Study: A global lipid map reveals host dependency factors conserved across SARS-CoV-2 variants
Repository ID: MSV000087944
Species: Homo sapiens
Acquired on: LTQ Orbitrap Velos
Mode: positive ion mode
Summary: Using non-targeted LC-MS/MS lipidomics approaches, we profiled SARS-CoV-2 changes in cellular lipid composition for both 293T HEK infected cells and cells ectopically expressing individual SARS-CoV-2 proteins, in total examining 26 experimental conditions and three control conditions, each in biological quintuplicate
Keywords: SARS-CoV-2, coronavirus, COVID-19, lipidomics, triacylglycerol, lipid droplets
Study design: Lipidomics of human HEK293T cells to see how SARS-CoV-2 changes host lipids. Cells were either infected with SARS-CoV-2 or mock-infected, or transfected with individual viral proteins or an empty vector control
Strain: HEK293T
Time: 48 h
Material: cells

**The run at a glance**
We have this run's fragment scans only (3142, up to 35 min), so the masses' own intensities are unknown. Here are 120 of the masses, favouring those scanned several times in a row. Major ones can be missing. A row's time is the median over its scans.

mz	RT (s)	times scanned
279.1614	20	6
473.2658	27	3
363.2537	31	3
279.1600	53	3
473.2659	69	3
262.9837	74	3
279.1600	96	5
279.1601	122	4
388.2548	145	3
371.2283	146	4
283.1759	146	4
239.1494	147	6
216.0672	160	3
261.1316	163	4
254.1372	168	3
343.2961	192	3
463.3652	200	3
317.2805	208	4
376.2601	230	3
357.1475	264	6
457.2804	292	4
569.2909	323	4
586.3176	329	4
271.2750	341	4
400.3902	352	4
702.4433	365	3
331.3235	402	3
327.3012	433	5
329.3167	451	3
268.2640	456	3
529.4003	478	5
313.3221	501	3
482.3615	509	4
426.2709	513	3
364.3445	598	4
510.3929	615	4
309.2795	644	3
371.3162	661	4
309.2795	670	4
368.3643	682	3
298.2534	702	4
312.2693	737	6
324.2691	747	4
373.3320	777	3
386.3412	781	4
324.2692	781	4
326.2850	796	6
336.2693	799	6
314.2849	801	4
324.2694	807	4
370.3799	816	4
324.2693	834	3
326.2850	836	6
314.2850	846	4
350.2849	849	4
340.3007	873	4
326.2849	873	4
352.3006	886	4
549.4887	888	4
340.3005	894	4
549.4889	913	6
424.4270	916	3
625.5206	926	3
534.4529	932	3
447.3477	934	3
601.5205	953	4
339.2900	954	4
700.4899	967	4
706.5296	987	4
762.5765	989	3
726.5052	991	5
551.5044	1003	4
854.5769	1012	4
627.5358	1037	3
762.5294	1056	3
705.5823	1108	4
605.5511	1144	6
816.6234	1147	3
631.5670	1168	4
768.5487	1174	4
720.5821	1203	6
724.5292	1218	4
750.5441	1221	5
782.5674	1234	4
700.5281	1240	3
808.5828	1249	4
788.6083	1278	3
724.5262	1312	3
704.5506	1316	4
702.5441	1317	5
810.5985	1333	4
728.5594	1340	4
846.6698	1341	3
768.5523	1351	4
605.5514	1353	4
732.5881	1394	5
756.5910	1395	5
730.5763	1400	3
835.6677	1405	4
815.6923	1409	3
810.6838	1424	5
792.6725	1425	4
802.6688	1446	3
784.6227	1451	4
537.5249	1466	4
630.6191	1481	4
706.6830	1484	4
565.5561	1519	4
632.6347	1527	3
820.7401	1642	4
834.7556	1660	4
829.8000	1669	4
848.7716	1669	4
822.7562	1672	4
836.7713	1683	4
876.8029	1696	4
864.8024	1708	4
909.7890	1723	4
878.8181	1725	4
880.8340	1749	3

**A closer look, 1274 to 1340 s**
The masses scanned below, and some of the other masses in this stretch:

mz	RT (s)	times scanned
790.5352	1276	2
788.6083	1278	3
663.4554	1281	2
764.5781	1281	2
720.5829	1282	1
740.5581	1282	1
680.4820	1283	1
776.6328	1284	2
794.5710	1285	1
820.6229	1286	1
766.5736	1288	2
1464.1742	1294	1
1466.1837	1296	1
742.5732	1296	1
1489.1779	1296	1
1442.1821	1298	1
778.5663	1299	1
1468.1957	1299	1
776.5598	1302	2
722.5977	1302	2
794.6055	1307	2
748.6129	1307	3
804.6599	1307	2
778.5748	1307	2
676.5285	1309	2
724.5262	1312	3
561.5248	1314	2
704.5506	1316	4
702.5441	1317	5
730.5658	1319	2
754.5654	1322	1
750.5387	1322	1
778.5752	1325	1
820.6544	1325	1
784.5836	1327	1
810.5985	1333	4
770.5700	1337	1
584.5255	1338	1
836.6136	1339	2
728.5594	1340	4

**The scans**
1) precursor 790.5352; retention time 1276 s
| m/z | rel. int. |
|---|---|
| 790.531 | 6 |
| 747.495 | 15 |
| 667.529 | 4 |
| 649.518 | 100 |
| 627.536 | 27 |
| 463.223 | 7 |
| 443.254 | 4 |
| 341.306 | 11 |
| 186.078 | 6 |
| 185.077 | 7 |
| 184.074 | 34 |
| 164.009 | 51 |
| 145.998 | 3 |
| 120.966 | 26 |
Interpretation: Ion formula probably C43H78NNaO8P+. Class: Glycerophospholipids. A better scan would help confirm this.
Peak assignments: 790.531 = C43H78NNaO8P+ (precursor); 747.495 = C41H73NaO8P+ (loss of C2H5N); 627.536 = C41H71O4+; 463.223 = C23H37NaO6P+; 341.306 = C21H41O3+; 164.009 = C2H8NNaO4P+

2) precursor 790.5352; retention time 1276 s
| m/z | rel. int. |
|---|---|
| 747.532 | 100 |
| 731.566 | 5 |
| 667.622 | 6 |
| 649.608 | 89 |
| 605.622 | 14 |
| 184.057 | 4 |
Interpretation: Ion formula probably C43H78NNaO8P+. Another ion of the same compound would help confirm this. Some main peaks are unassigned, so the spectrum may be mixed.

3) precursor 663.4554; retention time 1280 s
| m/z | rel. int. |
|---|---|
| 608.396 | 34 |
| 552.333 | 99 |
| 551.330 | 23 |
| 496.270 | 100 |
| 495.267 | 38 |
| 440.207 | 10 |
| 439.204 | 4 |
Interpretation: [M+H]+ of C42H63O4P, probably Tris(2,4-di-tert-butylphenyl)phosphate, CC(C)(C)c1ccc(OP(=O)(Oc2ccc(C(C)(C)C)cc2C(C)(C)C)Oc2ccc(C(C)(C)C)cc2C(C)(C)C)c(C(C)(C)C)c1.

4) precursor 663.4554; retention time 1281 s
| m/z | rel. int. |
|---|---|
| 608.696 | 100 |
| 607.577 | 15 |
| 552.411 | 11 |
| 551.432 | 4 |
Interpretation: Ion formula C42H64O4P+; adduct and structure open. A better scan would help confirm this. Some main peaks are unassigned, so the spectrum may be mixed.

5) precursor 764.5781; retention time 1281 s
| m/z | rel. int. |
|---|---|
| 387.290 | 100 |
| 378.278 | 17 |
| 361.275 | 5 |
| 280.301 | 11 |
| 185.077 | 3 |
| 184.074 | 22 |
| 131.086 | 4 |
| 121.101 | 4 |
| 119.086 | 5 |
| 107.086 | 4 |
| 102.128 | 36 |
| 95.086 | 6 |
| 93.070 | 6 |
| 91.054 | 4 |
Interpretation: Fragments with one fitting formula: 102.128 C6H16N+, 95.086 C7H11+, 93.070 C7H9+.

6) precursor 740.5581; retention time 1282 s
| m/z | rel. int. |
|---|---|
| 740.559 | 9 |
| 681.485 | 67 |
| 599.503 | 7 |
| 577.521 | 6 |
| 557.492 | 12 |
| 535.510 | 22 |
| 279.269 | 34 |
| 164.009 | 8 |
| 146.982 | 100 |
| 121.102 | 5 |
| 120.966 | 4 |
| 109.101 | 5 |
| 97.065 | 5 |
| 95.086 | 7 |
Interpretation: Ion C40H80NNaO7P+, likely [M+Na]+ of C40H80NO7P; structure open. Class: Glycerophospholipids.
Peak assignments: 740.559 = C40H80NNaO7P+ (precursor); 681.485 = C37H71NaO7P+ (loss of C3H9N); 577.521 = C37H69O4+; 535.510 = C35H67O3+; 279.269 = C19H35O+; 164.009 = C2H8NNaO4P+; 146.982 = C2H5NaO4P+; 121.102 = C9H13+; 109.101 = C8H13+; 97.065 = C6H9O+; 95.086 = C7H11+

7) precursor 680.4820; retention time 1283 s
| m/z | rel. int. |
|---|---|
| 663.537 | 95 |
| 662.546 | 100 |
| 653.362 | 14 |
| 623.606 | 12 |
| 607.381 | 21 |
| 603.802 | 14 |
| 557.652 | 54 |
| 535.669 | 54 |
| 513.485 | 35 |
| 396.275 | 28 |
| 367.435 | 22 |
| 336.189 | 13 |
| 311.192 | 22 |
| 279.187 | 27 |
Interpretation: Ion formula probably C42H67NO4P+. Another ion of the same compound would help confirm this. Some main peaks are unassigned, so the spectrum may be mixed.

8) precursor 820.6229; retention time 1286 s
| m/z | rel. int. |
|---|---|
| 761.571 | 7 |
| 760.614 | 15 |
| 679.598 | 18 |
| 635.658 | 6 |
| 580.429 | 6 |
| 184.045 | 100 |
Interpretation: Ion formula probably C48H87NO7P+.

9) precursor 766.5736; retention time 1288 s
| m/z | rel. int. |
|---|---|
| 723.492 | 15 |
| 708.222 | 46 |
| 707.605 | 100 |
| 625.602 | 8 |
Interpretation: Ion formula probably C44H81NO7P+. A better scan would help confirm this.

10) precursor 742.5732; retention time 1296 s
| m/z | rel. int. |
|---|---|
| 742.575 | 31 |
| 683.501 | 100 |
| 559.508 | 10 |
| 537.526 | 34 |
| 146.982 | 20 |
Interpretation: Ion C40H82NNaO7P+, likely [M+Na]+ of C40H82NO7P; structure open. Class: Glycerophospholipids.
Peak assignments: 742.575 = C40H82NNaO7P+ (precursor); 683.501 = C37H73NaO7P+ (loss of C3H9N); 537.526 = C35H69O3+; 146.982 = C2H5NaO4P+

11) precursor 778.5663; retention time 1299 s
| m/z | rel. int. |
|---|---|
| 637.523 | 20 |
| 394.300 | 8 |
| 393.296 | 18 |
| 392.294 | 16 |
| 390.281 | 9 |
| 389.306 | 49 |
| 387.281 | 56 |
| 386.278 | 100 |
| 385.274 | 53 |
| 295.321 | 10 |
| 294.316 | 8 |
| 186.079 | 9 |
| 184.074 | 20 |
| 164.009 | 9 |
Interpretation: Ion formula probably C45H79NO7P+. The selected precursor is its M+2 isotope peak.

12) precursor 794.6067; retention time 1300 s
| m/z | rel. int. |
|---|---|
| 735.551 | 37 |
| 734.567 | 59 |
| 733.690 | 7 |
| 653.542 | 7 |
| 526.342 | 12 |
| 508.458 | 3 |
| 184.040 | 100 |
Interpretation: Ion formula probably C46H85NO7P+. Class: Glycerophospholipids. A better scan would help confirm this.
Peak assignments: 526.342 = C29H51O6P+•; 184.040 = C11H6NO2+

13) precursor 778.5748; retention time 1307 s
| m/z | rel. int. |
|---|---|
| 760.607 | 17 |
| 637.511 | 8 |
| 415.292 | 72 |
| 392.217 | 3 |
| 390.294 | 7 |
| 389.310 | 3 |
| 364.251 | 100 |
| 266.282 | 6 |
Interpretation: Ion formula probably C45H81NO7P+.

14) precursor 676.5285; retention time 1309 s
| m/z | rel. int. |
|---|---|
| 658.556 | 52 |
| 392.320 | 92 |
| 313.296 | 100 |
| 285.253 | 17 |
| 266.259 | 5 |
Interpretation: Ion formula probably C37H75NO7P+. A better scan would help confirm this. Some main peaks are unassigned, so the spectrum may be mixed.

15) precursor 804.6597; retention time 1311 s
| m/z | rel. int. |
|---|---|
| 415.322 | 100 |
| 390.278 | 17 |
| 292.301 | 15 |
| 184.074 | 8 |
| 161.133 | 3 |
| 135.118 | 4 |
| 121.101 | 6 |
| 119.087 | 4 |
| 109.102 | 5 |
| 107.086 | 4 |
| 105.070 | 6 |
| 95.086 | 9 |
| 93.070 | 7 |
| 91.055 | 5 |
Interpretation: Fragments with one fitting formula: 121.101 C9H13+, 105.070 C8H9+, 95.086 C7H11+, 93.070 C7H9+, 91.055 C7H7+.

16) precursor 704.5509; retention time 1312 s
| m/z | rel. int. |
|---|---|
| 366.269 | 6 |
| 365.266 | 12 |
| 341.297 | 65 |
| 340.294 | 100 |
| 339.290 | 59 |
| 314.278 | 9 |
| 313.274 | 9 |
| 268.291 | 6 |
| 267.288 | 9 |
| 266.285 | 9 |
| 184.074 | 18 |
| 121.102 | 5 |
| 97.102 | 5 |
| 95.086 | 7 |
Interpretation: Fragments with one fitting formula: 121.102 C9H13+, 95.086 C7H11+.

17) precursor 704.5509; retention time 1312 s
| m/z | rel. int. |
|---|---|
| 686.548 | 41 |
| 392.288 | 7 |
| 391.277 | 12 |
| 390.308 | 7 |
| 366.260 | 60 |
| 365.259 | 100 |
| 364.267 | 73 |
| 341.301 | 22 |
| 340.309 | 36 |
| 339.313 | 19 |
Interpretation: Ion formula probably C39H77NO7P+. The selected precursor is its M+2 isotope peak.

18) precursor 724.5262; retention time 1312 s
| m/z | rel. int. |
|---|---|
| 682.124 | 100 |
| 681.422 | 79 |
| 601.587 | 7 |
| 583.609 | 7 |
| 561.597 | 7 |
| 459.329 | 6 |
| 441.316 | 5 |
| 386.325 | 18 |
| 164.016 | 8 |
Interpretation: Ion formula C39H76NNaO7P+; adduct and structure open. A better scan would help confirm this. Some main peaks are unassigned, so the spectrum may be mixed.

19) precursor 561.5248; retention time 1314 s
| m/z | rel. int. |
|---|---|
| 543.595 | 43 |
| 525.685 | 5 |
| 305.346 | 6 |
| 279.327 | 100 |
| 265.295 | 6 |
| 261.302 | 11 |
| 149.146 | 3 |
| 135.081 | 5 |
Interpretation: Ion formula probably C37H69O3+. A better scan would help confirm this. Some main peaks are unassigned, so the spectrum may be mixed.

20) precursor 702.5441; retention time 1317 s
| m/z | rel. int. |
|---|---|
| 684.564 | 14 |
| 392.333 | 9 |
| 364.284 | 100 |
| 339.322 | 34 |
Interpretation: Ion formula C39H77NO7P+; adduct and structure open. A better scan would help confirm this.

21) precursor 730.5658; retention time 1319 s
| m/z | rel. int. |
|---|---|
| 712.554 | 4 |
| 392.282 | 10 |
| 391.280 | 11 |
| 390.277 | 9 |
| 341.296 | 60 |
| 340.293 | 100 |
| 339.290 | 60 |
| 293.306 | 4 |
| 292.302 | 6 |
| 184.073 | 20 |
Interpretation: Ion formula probably C41H79NO7P+. The selected precursor is its M+2 isotope peak.

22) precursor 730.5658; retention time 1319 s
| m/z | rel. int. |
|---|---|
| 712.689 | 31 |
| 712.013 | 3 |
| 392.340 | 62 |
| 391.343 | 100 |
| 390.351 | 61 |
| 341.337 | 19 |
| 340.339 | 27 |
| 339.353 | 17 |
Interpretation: Ion formula probably C41H79NO7P+. The selected precursor is its M+2 isotope peak.

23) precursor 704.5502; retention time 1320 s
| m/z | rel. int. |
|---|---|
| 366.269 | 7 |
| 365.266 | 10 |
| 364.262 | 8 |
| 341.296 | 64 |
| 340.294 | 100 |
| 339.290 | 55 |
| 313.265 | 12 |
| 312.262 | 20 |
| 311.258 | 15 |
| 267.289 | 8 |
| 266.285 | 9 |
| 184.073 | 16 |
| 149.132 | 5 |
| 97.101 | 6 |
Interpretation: Fragments with one fitting formula: 149.132 C11H17+, 97.101 C7H13+.

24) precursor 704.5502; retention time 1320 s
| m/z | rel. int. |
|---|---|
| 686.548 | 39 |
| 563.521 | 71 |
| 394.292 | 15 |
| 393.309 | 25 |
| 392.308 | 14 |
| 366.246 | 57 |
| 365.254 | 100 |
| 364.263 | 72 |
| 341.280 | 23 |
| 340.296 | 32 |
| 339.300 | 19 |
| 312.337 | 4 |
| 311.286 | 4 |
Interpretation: Ion formula probably C39H77NO7P+. The selected precursor is its M+2 isotope peak.

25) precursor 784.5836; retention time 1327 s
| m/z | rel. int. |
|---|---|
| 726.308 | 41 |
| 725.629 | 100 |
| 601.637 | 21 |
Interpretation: Ion formula probably C42H84NNaO8P+. A better scan would help confirm this. Some main peaks are unassigned, so the spectrum may be mixed.

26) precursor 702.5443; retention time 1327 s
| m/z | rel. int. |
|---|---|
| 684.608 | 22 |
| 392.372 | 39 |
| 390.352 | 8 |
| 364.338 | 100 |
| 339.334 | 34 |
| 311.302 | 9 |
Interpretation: Ion formula probably C39H77NO7P+. A better scan would help confirm this. Some main peaks are unassigned, so the spectrum may be mixed.

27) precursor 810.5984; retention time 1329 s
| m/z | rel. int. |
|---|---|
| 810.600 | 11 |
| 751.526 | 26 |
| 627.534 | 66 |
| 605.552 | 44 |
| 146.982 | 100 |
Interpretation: Ion formula C44H86NNaO8P+; adduct and structure open. A better scan would help confirm this.
Peak assignments: 810.600 = C44H86NNaO8P+ (precursor); 751.526 = C41H77NaO8P+ (loss of C3H9N); 627.534 = C39H72NaO4+; 146.982 = C2H5NaO4P+

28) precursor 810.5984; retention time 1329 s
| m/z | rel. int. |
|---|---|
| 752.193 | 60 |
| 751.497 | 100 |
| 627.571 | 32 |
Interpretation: Ion formula C44H86NNaO8P+; adduct and structure open. A better scan would help confirm this. Some main peaks are unassigned, so the spectrum may be mixed.

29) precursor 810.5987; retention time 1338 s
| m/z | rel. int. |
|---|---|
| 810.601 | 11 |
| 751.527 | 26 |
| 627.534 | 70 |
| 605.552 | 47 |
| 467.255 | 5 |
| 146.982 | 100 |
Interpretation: Ion formula probably C44H86NNaO8P+. A better scan would help confirm this.
Peak assignments: 810.601 = C44H86NNaO8P+ (precursor); 751.527 = C41H77NaO8P+ (loss of C3H9N); 605.552 = C39H73O4+; 467.255 = C23H41NaO6P+; 146.982 = C2H5NaO4P+

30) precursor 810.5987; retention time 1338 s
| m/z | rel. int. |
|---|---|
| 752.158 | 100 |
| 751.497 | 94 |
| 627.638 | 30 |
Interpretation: Ion formula probably C44H86NNaO8P+. A better scan would help confirm this. Some main peaks are unassigned, so the spectrum may be mixed.

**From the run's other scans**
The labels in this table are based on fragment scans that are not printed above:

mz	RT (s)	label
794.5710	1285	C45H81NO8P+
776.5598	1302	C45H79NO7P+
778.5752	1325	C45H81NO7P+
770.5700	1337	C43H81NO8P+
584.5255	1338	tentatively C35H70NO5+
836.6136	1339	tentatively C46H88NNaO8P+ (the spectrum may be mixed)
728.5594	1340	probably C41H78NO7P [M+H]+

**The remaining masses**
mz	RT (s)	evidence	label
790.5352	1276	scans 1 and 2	tentatively C43H78NNaO8P+
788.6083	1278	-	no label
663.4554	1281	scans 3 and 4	likely Tris(2,4-di-tert-butylphenyl)phosphate, C42H63O4P [M+H]+, usually a lab contaminant
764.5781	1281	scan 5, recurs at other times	no label (perhaps background, or a peak's tail)
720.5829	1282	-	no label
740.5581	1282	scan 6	probably C40H80NO7P [M+Na]+
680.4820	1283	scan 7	tentatively C42H67NO4P+ (the spectrum may be mixed)
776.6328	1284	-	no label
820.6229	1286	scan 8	tentatively C48H87NO7P+
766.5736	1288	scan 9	tentatively C44H81NO7P+
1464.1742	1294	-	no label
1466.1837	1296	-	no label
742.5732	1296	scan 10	probably C40H82NO7P [M+Na]+
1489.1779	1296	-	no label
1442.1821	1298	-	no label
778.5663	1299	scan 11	perhaps an isotope peak of C45H79NO7P+
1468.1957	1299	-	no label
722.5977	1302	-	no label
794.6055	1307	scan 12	tentatively C46H85NO7P+
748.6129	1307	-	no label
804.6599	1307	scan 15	no label
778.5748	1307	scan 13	tentatively C45H81NO7P+
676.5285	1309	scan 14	tentatively C37H75NO7P+ (the spectrum may be mixed)
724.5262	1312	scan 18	probably C39H76NNaO7P+ (the spectrum may be mixed)
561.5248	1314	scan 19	tentatively C37H69O3+ (the spectrum may be mixed)
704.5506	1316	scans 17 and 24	perhaps an isotope peak of C39H77NO7P+
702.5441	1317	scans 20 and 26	probably C39H77NO7P+
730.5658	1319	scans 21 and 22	perhaps an isotope peak of C41H79NO7P+
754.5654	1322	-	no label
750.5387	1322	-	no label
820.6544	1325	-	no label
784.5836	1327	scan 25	tentatively C42H84NNaO8P+ (the spectrum may be mixed)
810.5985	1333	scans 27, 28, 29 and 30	probably C44H86NNaO8P+